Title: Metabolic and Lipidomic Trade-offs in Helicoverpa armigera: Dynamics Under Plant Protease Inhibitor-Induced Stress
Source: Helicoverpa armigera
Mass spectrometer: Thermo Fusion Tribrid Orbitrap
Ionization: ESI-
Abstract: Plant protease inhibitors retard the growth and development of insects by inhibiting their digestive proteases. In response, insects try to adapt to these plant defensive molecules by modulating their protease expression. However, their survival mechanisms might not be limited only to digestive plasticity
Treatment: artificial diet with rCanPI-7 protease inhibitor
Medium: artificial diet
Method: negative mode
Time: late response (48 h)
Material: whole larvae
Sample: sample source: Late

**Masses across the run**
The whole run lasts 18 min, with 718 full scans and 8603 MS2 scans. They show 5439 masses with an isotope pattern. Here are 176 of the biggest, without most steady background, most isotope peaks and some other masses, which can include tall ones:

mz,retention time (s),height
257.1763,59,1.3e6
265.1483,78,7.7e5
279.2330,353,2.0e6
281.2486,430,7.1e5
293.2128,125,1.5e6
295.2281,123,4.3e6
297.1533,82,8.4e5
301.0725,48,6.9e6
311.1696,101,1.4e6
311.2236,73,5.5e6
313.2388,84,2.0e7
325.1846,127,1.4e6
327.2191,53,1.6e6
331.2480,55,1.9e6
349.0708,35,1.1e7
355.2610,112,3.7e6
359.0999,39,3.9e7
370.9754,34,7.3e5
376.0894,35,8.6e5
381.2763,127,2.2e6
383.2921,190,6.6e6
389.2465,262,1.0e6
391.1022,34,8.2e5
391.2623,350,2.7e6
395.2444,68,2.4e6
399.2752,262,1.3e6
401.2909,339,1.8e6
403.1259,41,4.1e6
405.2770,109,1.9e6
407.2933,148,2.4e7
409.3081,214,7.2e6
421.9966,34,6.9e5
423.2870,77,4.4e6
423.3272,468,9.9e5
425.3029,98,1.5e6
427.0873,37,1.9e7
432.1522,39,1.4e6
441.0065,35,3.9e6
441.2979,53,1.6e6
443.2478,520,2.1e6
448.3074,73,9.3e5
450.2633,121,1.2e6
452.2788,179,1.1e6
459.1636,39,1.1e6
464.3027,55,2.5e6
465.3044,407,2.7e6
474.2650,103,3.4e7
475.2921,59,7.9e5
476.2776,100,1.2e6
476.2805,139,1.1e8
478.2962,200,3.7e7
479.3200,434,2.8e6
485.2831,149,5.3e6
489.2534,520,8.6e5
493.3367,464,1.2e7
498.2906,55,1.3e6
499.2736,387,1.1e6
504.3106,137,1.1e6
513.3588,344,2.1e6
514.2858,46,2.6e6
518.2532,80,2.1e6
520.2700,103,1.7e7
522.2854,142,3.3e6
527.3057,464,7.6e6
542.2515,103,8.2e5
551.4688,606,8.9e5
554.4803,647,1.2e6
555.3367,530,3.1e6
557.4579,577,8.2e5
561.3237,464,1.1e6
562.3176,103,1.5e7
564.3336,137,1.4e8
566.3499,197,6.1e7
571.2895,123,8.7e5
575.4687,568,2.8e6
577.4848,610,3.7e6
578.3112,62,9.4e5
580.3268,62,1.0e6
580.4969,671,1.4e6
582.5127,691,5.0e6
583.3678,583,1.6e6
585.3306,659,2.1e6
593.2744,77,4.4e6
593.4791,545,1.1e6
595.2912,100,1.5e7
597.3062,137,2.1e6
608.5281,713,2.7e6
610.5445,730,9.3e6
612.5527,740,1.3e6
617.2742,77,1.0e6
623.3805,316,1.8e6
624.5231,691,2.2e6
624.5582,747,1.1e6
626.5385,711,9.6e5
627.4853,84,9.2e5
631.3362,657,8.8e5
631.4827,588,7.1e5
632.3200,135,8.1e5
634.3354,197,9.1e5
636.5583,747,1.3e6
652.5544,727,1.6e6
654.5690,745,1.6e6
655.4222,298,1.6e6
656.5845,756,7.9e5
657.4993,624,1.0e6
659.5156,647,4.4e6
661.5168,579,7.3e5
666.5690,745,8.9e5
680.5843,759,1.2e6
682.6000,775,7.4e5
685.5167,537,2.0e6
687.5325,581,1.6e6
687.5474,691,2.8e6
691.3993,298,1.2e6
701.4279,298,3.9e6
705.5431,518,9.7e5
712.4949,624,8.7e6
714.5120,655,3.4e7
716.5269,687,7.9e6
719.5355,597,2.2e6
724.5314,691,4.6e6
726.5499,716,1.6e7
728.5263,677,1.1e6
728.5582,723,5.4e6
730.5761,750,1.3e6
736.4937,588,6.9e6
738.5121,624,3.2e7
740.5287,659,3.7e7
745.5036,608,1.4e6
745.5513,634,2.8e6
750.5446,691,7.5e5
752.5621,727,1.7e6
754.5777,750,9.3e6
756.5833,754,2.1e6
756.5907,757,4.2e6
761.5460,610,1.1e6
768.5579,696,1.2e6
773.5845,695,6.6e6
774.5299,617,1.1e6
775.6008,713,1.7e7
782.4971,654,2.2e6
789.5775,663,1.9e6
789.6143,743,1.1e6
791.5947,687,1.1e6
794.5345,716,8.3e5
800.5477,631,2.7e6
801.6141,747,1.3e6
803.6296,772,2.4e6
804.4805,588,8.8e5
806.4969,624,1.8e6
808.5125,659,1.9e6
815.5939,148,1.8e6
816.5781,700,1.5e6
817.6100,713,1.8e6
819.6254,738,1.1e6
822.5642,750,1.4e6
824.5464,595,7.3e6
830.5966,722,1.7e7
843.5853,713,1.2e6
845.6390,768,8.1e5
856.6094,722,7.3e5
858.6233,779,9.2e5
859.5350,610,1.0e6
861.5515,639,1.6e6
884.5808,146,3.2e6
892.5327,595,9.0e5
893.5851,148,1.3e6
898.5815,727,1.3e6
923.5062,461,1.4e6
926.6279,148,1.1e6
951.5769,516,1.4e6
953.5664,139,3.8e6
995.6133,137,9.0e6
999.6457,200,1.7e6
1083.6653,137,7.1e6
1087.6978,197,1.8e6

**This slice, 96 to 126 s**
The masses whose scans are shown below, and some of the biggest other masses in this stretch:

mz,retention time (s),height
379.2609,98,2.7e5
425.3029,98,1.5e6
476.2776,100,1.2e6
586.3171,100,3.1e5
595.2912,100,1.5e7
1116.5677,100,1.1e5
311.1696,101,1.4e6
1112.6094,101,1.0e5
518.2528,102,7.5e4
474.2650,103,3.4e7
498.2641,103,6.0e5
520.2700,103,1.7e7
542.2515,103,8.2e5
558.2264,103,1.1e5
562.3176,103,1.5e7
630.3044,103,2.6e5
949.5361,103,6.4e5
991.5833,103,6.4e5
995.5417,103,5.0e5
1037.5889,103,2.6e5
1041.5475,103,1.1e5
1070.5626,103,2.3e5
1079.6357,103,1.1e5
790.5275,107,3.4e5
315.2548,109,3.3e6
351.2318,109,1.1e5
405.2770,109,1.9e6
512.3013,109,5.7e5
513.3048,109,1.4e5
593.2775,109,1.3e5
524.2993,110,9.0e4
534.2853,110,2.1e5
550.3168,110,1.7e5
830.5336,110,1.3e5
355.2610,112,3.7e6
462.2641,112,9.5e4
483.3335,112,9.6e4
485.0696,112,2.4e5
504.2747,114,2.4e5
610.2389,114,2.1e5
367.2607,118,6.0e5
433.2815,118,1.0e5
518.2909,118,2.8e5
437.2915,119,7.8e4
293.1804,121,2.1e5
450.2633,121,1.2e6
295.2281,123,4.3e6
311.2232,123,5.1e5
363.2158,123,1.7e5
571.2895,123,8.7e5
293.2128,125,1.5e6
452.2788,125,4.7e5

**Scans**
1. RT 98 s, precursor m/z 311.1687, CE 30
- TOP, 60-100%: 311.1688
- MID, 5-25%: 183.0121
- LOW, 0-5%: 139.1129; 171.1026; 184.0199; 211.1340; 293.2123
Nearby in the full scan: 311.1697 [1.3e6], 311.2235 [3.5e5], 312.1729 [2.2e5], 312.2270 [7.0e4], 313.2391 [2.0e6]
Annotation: Likely formula C17H28O3S ([M-H]-, ion C17H27O3S-). (p = 0.95).
Annotated peaks: m/z 139.1129 C9H15O- | m/z 171.1026 C9H15O3- | m/z 183.0121 C8H7O3S- | m/z 184.0199 C8H8O3S-• | m/z 211.1340 C12H19O3- | m/z 311.1688 C17H27O3S- (precursor)
Ranked candidates for C17H28O3S [M-H]-: 4-undecan-2-ylbenzenesulfonic acid, CCCCCCCCCC(C)c1ccc(S(=O)(=O)O)cc1 (0.08) | 4-undecan-3-ylbenzenesulfonic acid, CCCCCCCCC(CC)c1ccc(S(=O)(=O)O)cc1 (0.06) | not listed (0.86)

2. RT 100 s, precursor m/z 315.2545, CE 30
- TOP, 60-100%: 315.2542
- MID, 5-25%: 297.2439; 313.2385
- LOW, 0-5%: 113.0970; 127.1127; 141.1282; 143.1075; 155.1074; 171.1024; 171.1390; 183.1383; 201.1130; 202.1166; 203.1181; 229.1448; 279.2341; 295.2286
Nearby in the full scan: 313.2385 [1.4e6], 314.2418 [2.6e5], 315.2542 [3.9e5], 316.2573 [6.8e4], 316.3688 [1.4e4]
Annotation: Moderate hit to 9,10-Dihydroxystearic acid, CCCCCCCCC(O)C(O)CCCCCCCC(=O)O; C18H36O4 as [M-H]-. The formula is firmer than the structure. Shorthand FA 18:0;O2. The spectrum does not place double bonds or branches.
Annotated peaks: m/z 127.1127 C8H15O- | m/z 141.1282 C9H17O- | m/z 155.1074 C9H15O2- | m/z 171.1024 C9H15O3- | m/z 171.1390 C10H19O2- | m/z 201.1130 C10H17O4- | m/z 279.2341 C18H31O2- (loss of 2 H2O) | m/z 297.2439 C18H33O3- (loss of H2O) | m/z 315.2542 C18H35O4- (precursor)

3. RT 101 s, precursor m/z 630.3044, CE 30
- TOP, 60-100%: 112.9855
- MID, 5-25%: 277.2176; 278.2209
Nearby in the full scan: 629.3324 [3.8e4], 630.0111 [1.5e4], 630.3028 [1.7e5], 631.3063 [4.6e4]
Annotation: Ion formula C28H50NNaO11P-; adduct and structure open. Another ion of the same compound would help confirm this. (p = 0.98).
Annotated peaks: m/z 112.9855 C2H2NaO4- | m/z 277.2176 C18H29O2-

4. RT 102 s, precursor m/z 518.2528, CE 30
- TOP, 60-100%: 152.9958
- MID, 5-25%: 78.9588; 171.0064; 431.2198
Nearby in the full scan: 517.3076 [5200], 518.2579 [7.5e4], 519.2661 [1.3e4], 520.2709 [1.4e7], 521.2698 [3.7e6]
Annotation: [M-H]- of LPS 18:3, C24H42NO9P. (p = 0.96).
Annotated peaks: m/z 78.9588 O3P- | m/z 152.9958 C3H6O5P- | m/z 171.0064 C3H8O6P- | m/z 431.2198 C21H36O7P- (loss of C3H5NO2)

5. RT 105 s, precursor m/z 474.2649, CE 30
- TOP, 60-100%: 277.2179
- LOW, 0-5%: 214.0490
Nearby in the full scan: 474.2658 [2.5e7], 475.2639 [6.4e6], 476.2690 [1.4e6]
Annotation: Likely the lipid LPE 18:3 (C23H42NO7P, [M-H]-). (p = 0.87).
Annotated peaks: m/z 277.2179 C18H29O2-

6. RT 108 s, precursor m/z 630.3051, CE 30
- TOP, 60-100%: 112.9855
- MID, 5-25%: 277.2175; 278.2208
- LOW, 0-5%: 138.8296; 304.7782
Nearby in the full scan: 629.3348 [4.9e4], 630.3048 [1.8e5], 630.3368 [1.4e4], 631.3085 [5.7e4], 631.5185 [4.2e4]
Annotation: Ion formula C28H50NNaO11P-; adduct and structure open. Another ion of the same compound would help confirm this. (p = 0.98).
Annotated peaks: m/z 112.9855 C2H2NaO4- | m/z 277.2175 C18H29O2-

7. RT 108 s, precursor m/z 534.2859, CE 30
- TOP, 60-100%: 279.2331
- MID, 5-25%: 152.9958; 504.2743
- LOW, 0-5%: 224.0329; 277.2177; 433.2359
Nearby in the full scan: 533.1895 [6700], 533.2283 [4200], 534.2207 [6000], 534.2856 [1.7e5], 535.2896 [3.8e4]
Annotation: Ion formula C23H46NNaO9P-; adduct and structure open. Another ion of the same compound would help confirm this. (p = 0.93).
Annotated peaks: m/z 277.2177 C18H29O2- | m/z 279.2331 C18H31O2- | m/z 504.2743 C22H44NNaO8P- (loss of CH2O)

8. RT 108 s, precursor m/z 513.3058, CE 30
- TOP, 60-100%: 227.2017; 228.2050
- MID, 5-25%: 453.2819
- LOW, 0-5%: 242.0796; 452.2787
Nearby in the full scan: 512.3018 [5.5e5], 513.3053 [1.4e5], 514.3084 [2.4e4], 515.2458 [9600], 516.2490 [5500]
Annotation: Ion formula probably C23H47NO9P-. The selected precursor is its M+1 isotope peak.

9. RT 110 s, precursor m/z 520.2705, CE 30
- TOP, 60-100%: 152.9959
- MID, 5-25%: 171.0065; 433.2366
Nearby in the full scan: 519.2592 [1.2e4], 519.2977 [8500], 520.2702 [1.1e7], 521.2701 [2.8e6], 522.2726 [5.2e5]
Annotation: Appears at about the same time as scan 5, and the two masses fit one molecule, C23H42NO7P, as [M-H]- there and [M+HCOO]- here. That would make the ion C24H43NO9P-.
Annotated peaks: m/z 152.9959 C3H6O5P- | m/z 171.0065 C3H8O6P- | m/z 433.2366 C21H38O7P- (loss of C3H5NO2)

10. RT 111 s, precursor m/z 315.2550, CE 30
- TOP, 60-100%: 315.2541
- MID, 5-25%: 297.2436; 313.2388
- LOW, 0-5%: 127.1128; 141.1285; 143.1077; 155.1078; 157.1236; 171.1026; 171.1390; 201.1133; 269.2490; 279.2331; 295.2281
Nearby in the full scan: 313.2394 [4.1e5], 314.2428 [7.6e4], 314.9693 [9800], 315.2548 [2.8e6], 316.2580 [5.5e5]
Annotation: Ion formula C18H35O4-; adduct and structure open. May be an in-source fragment. (p = 1.00).
Annotated peaks: m/z 127.1128 C8H15O- | m/z 141.1285 C9H17O- | m/z 143.1077 C8H15O2- | m/z 155.1078 C9H15O2- | m/z 171.1026 C9H15O3- | m/z 171.1390 C10H19O2- | m/z 201.1133 C10H17O4- | m/z 269.2490 C17H33O2- (loss of CH2O2) | m/z 279.2331 C18H31O2- (loss of 2 H2O) | m/z 297.2436 C18H33O3- (loss of H2O) | m/z 315.2541 C18H35O4- (precursor)

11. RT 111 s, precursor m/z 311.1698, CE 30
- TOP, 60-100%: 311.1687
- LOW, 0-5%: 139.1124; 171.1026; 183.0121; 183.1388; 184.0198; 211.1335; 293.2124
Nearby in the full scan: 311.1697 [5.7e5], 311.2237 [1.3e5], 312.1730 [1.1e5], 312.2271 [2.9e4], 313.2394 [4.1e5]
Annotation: Likely formula C17H28O3S ([M-H]-, ion C17H27O3S-). (p = 0.95).
Annotated peaks: m/z 139.1124 C9H15O- | m/z 171.1026 C9H15O3- | m/z 183.0121 C8H7O3S- | m/z 183.1388 C11H19O2- | m/z 184.0198 C8H8O3S-• | m/z 211.1335 C12H19O3- | m/z 311.1687 C17H27O3S- (precursor)
Ranked candidates for C17H28O3S [M-H]-: 4-undecan-2-ylbenzenesulfonic acid, CCCCCCCCCC(C)c1ccc(S(=O)(=O)O)cc1 (0.08) | 4-undecan-3-ylbenzenesulfonic acid, CCCCCCCCC(CC)c1ccc(S(=O)(=O)O)cc1 (0.06) | not listed (0.86)

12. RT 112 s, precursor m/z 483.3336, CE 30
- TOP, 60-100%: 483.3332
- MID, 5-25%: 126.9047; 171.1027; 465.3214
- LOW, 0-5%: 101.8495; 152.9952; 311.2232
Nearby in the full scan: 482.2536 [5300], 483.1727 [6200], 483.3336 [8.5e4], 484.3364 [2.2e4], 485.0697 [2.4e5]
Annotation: Ion formula C27H47O7-; adduct and structure open. (p = 0.97).
Annotated peaks: m/z 171.1027 C9H15O3- | m/z 311.2232 C18H31O4- | m/z 465.3214 C27H45O6- (loss of H2O) | m/z 483.3332 C27H47O7- (precursor)

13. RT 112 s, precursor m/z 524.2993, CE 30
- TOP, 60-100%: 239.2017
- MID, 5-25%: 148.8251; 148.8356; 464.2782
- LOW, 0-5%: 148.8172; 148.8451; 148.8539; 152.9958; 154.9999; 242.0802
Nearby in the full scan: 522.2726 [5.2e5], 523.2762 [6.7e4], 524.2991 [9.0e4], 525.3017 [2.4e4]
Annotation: [M+HCOO]- of LPC 15:1, C23H46NO7P (rule-based lipid annotation). The chain is known only by its carbons and double bonds.
Annotated peaks: m/z 239.2017 C15H27O2- | m/z 464.2782 C22H43NO7P- (loss of C2H4O2)

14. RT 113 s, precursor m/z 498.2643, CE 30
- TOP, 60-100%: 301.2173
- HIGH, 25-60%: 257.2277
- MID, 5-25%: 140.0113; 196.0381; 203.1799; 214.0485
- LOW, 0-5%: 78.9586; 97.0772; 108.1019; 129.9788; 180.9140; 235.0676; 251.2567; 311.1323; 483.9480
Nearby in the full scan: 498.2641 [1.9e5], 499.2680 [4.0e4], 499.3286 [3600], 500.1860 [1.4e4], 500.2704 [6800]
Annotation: LPE 20:5, C25H42NO7P, [M-H]-; lysophosphatidylethanolamine by its class-specific fragments.
Annotated peaks: m/z 140.0113 C2H7NO4P- | m/z 196.0381 C5H11NO5P- | m/z 203.1799 C15H23- | m/z 214.0485 C5H13NO6P- | m/z 257.2277 C19H29- | m/z 301.2173 C20H29O2-

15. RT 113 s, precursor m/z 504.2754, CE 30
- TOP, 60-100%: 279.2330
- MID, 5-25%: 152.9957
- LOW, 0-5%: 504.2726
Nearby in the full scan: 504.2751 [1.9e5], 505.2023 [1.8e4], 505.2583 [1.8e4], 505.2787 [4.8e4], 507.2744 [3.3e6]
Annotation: Elutes with scan 7, which has this ion among its fragments, so it may be a piece broken off in the ion source. From this scan alone: Likely formula C24H44NO8P ([M-H]-, ion C24H43NO8P-). (p = 0.99). Likely class: Glycerophospholipids.
Annotated peaks: m/z 152.9957 C3H6O5P- | m/z 279.2330 C18H31O2- | m/z 504.2726 C24H43NO8P- (precursor)
Ranked candidates for C24H44NO8P [M-H]-: CCCCCC=CCC=CCCCCCCCC(=O)OCC(O)COP(=O)(O)OCCNC=O (in silico) (0.18) | CCCCC=CCC=CCCCCCCCC(=O)NCCOP(=O)(O)OCC(O)COC(C)=O (0.06) | not listed (0.76)

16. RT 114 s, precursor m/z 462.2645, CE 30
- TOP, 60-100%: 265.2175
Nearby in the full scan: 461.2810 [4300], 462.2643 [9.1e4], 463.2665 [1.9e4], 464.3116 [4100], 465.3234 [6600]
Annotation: [M-H]- of LPE 17:2, C22H42NO7P (rule-based lipid annotation). The chain is known only by its carbons and double bonds.
Annotated peaks: m/z 265.2175 C17H29O2-

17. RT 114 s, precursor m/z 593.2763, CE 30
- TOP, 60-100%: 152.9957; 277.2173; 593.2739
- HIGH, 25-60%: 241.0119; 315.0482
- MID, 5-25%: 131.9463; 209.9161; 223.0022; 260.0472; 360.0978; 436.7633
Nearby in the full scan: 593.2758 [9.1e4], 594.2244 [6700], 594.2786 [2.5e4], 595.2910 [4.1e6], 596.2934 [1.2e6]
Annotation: Lipid: LPI 18:3 (C27H47O12P, [M-H]-).
Annotated peaks: m/z 152.9957 C3H6O5P- | m/z 241.0119 C6H10O8P- | m/z 277.2173 C18H29O2- | m/z 315.0482 C9H16O10P- | m/z 593.2739 C27H46O12P- (precursor)

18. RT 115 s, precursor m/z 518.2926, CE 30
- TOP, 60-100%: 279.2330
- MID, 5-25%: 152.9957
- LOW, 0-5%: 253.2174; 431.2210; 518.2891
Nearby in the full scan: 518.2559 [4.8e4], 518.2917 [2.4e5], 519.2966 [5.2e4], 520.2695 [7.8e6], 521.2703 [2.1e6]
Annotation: Likely formula C25H46NO8P ([M-H]-, ion C25H45NO8P-). (p = 0.97).
Annotated peaks: m/z 152.9957 C3H6O5P- | m/z 253.2174 C16H29O2- | m/z 279.2330 C18H31O2- | m/z 518.2891 C25H45NO8P- (precursor)
Ranked candidates for C25H46NO8P [M-H]-: CCCCCC=CCC=CCCCCCCCC(=O)OCC(O)COP(=O)(O)OCCNC(C)=O (0.42) | CCCCCC=CCC=CCCCCCCCC(=O)OC(CO)COP(=O)(O)OCCNC(C)=O (in silico) (0.04) | not listed (0.54)

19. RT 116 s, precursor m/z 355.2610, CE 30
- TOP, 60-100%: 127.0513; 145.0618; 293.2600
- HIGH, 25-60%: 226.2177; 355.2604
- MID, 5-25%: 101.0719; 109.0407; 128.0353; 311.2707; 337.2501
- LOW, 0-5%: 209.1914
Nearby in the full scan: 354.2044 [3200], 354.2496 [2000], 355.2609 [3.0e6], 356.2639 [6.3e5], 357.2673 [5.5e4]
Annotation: Ion formula C19H35N2O4-; adduct and structure open. (p = 1.00).
Annotated peaks: m/z 101.0719 C4H9N2O- | m/z 109.0407 C5H5N2O- | m/z 127.0513 C5H7N2O2- | m/z 128.0353 C5H6NO3- | m/z 145.0618 C5H9N2O3- | m/z 226.2177 C14H28NO- | m/z 293.2600 C18H33N2O- (loss of CH2O3) | m/z 311.2707 C18H35N2O2- (loss of CO2) | m/z 337.2501 C19H33N2O3- (loss of H2O) | m/z 355.2604 C19H35N2O4- (precursor)

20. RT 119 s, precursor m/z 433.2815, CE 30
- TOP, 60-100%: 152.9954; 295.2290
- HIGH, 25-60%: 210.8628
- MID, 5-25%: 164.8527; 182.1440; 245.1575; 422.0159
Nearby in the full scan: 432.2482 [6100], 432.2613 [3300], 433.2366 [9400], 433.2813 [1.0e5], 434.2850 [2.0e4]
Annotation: Ion formula probably C22H41O8-. Much of the strong signal is not assigned to this ion.

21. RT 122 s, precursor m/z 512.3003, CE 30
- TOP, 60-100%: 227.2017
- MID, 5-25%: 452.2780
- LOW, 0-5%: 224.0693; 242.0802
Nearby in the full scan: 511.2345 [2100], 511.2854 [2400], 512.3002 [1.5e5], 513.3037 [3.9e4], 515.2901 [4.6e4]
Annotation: LPC 14:0, C22H46NO7P, [M+HCOO]-; lysophosphatidylcholine by its class-specific fragments.
Annotated peaks: m/z 224.0693 C7H15NO5P- | m/z 227.2017 C14H27O2- | m/z 452.2780 C21H43NO7P- (loss of C2H4O2)

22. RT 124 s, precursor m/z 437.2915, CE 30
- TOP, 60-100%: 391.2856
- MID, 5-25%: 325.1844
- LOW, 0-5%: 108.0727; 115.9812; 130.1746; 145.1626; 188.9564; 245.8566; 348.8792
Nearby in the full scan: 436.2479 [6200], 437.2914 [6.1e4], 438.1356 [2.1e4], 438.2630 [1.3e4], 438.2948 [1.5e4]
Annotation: Ion formula C25H41O6-; adduct and structure open. (p = 0.99).
Annotated peaks: m/z 391.2856 C24H39O4- (loss of CH2O2)

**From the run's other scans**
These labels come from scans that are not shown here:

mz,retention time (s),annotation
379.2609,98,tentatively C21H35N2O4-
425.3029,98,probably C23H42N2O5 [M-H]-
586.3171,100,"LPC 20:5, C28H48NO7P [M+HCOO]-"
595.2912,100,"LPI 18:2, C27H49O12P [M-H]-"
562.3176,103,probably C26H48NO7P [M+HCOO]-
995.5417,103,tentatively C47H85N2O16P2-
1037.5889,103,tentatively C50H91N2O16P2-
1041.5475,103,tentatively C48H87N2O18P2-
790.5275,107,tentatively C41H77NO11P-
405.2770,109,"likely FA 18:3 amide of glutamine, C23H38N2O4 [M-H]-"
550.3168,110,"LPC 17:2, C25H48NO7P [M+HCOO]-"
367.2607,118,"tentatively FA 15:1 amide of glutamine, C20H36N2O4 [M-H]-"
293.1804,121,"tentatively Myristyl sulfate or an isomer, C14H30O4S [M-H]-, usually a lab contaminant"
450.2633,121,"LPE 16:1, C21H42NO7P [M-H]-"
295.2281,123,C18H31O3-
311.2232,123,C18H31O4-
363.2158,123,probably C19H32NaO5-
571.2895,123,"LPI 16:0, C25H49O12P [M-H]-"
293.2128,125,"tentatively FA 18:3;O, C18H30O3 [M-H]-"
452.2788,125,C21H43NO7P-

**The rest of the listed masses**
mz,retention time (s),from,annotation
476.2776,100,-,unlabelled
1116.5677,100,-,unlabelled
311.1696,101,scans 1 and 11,probably C17H28O3S [M-H]-
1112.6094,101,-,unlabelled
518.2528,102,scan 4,"LPS 18:3, C24H42NO9P [M-H]-"
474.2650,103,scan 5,"likely LPE 18:3, C23H42NO7P [M-H]-"
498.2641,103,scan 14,"LPE 20:5, C25H42NO7P [M-H]-"
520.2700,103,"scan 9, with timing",probably [M+HCOO]- of the molecule that gives 474.2650 (likely LPE 18:3)
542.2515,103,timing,probably [M-H+HCOONa]- of the molecule that gives 474.2650 (likely LPE 18:3)
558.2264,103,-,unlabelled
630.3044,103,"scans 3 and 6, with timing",probably [M+HCOO+HCOONa]- of the molecule that gives 562.3176 (C26H48NO7P)
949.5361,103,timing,probably [2M-H]- of the molecule that gives 474.2650 (likely LPE 18:3)
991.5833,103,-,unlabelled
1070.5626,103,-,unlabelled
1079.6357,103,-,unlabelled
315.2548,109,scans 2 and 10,"tentatively 9,10-Dihydroxystearic acid or an isomer, C18H36O4 [M-H]-"
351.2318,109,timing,"probably [M+Cl]- of the molecule that gives 315.2548 (tentatively 9,10-Dihydroxystearic acid or an isomer)"
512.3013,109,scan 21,"LPC 14:0, C22H46NO7P [M+HCOO]-"
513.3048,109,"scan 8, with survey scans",probably an isotope peak of 512.3013
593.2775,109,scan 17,"LPI 18:3, C27H47O12P [M-H]-"
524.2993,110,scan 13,"LPC 15:1, C23H46NO7P [M+HCOO]-"
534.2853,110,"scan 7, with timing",probably [M-H+HCOONa]- of the molecule that gives 512.3013 (LPC 14:0)
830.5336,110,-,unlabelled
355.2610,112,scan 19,C19H35N2O4-
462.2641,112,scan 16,"LPE 17:2, C22H42NO7P [M-H]-"
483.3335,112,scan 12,C27H47O7-
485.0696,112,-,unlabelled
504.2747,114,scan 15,probably C24H44NO8P [M-H]-
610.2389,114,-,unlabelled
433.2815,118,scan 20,tentatively C22H41O8- (the spectrum may be mixed)
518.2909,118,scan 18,probably C25H46NO8P [M-H]-
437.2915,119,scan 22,C25H41O6-

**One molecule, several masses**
- At 103 s, 4 masses probably come from one molecule, likely LPE 18:3 (C23H42NO7P): 474.2650 [M-H]-, 520.2700 [M+HCOO]-, 542.2515 [M-H+HCOONa]- and 949.5361 [2M-H]-.
- At 103 s, 2 masses probably come from one molecule, C26H48NO7P: 562.3176 [M+HCOO]- and 630.3044 [M+HCOO+HCOONa]-.
- At 109 s, 2 masses probably come from one molecule, LPC 14:0 (C22H46NO7P): 512.3013 [M+HCOO]- and 534.2853 [M-H+HCOONa]-.
- At 109 s, 2 masses probably come from one molecule, tentatively 9,10-Dihydroxystearic acid or an isomer (C18H36O4): 315.2548 [M-H]- and 351.2318 [M+Cl]-.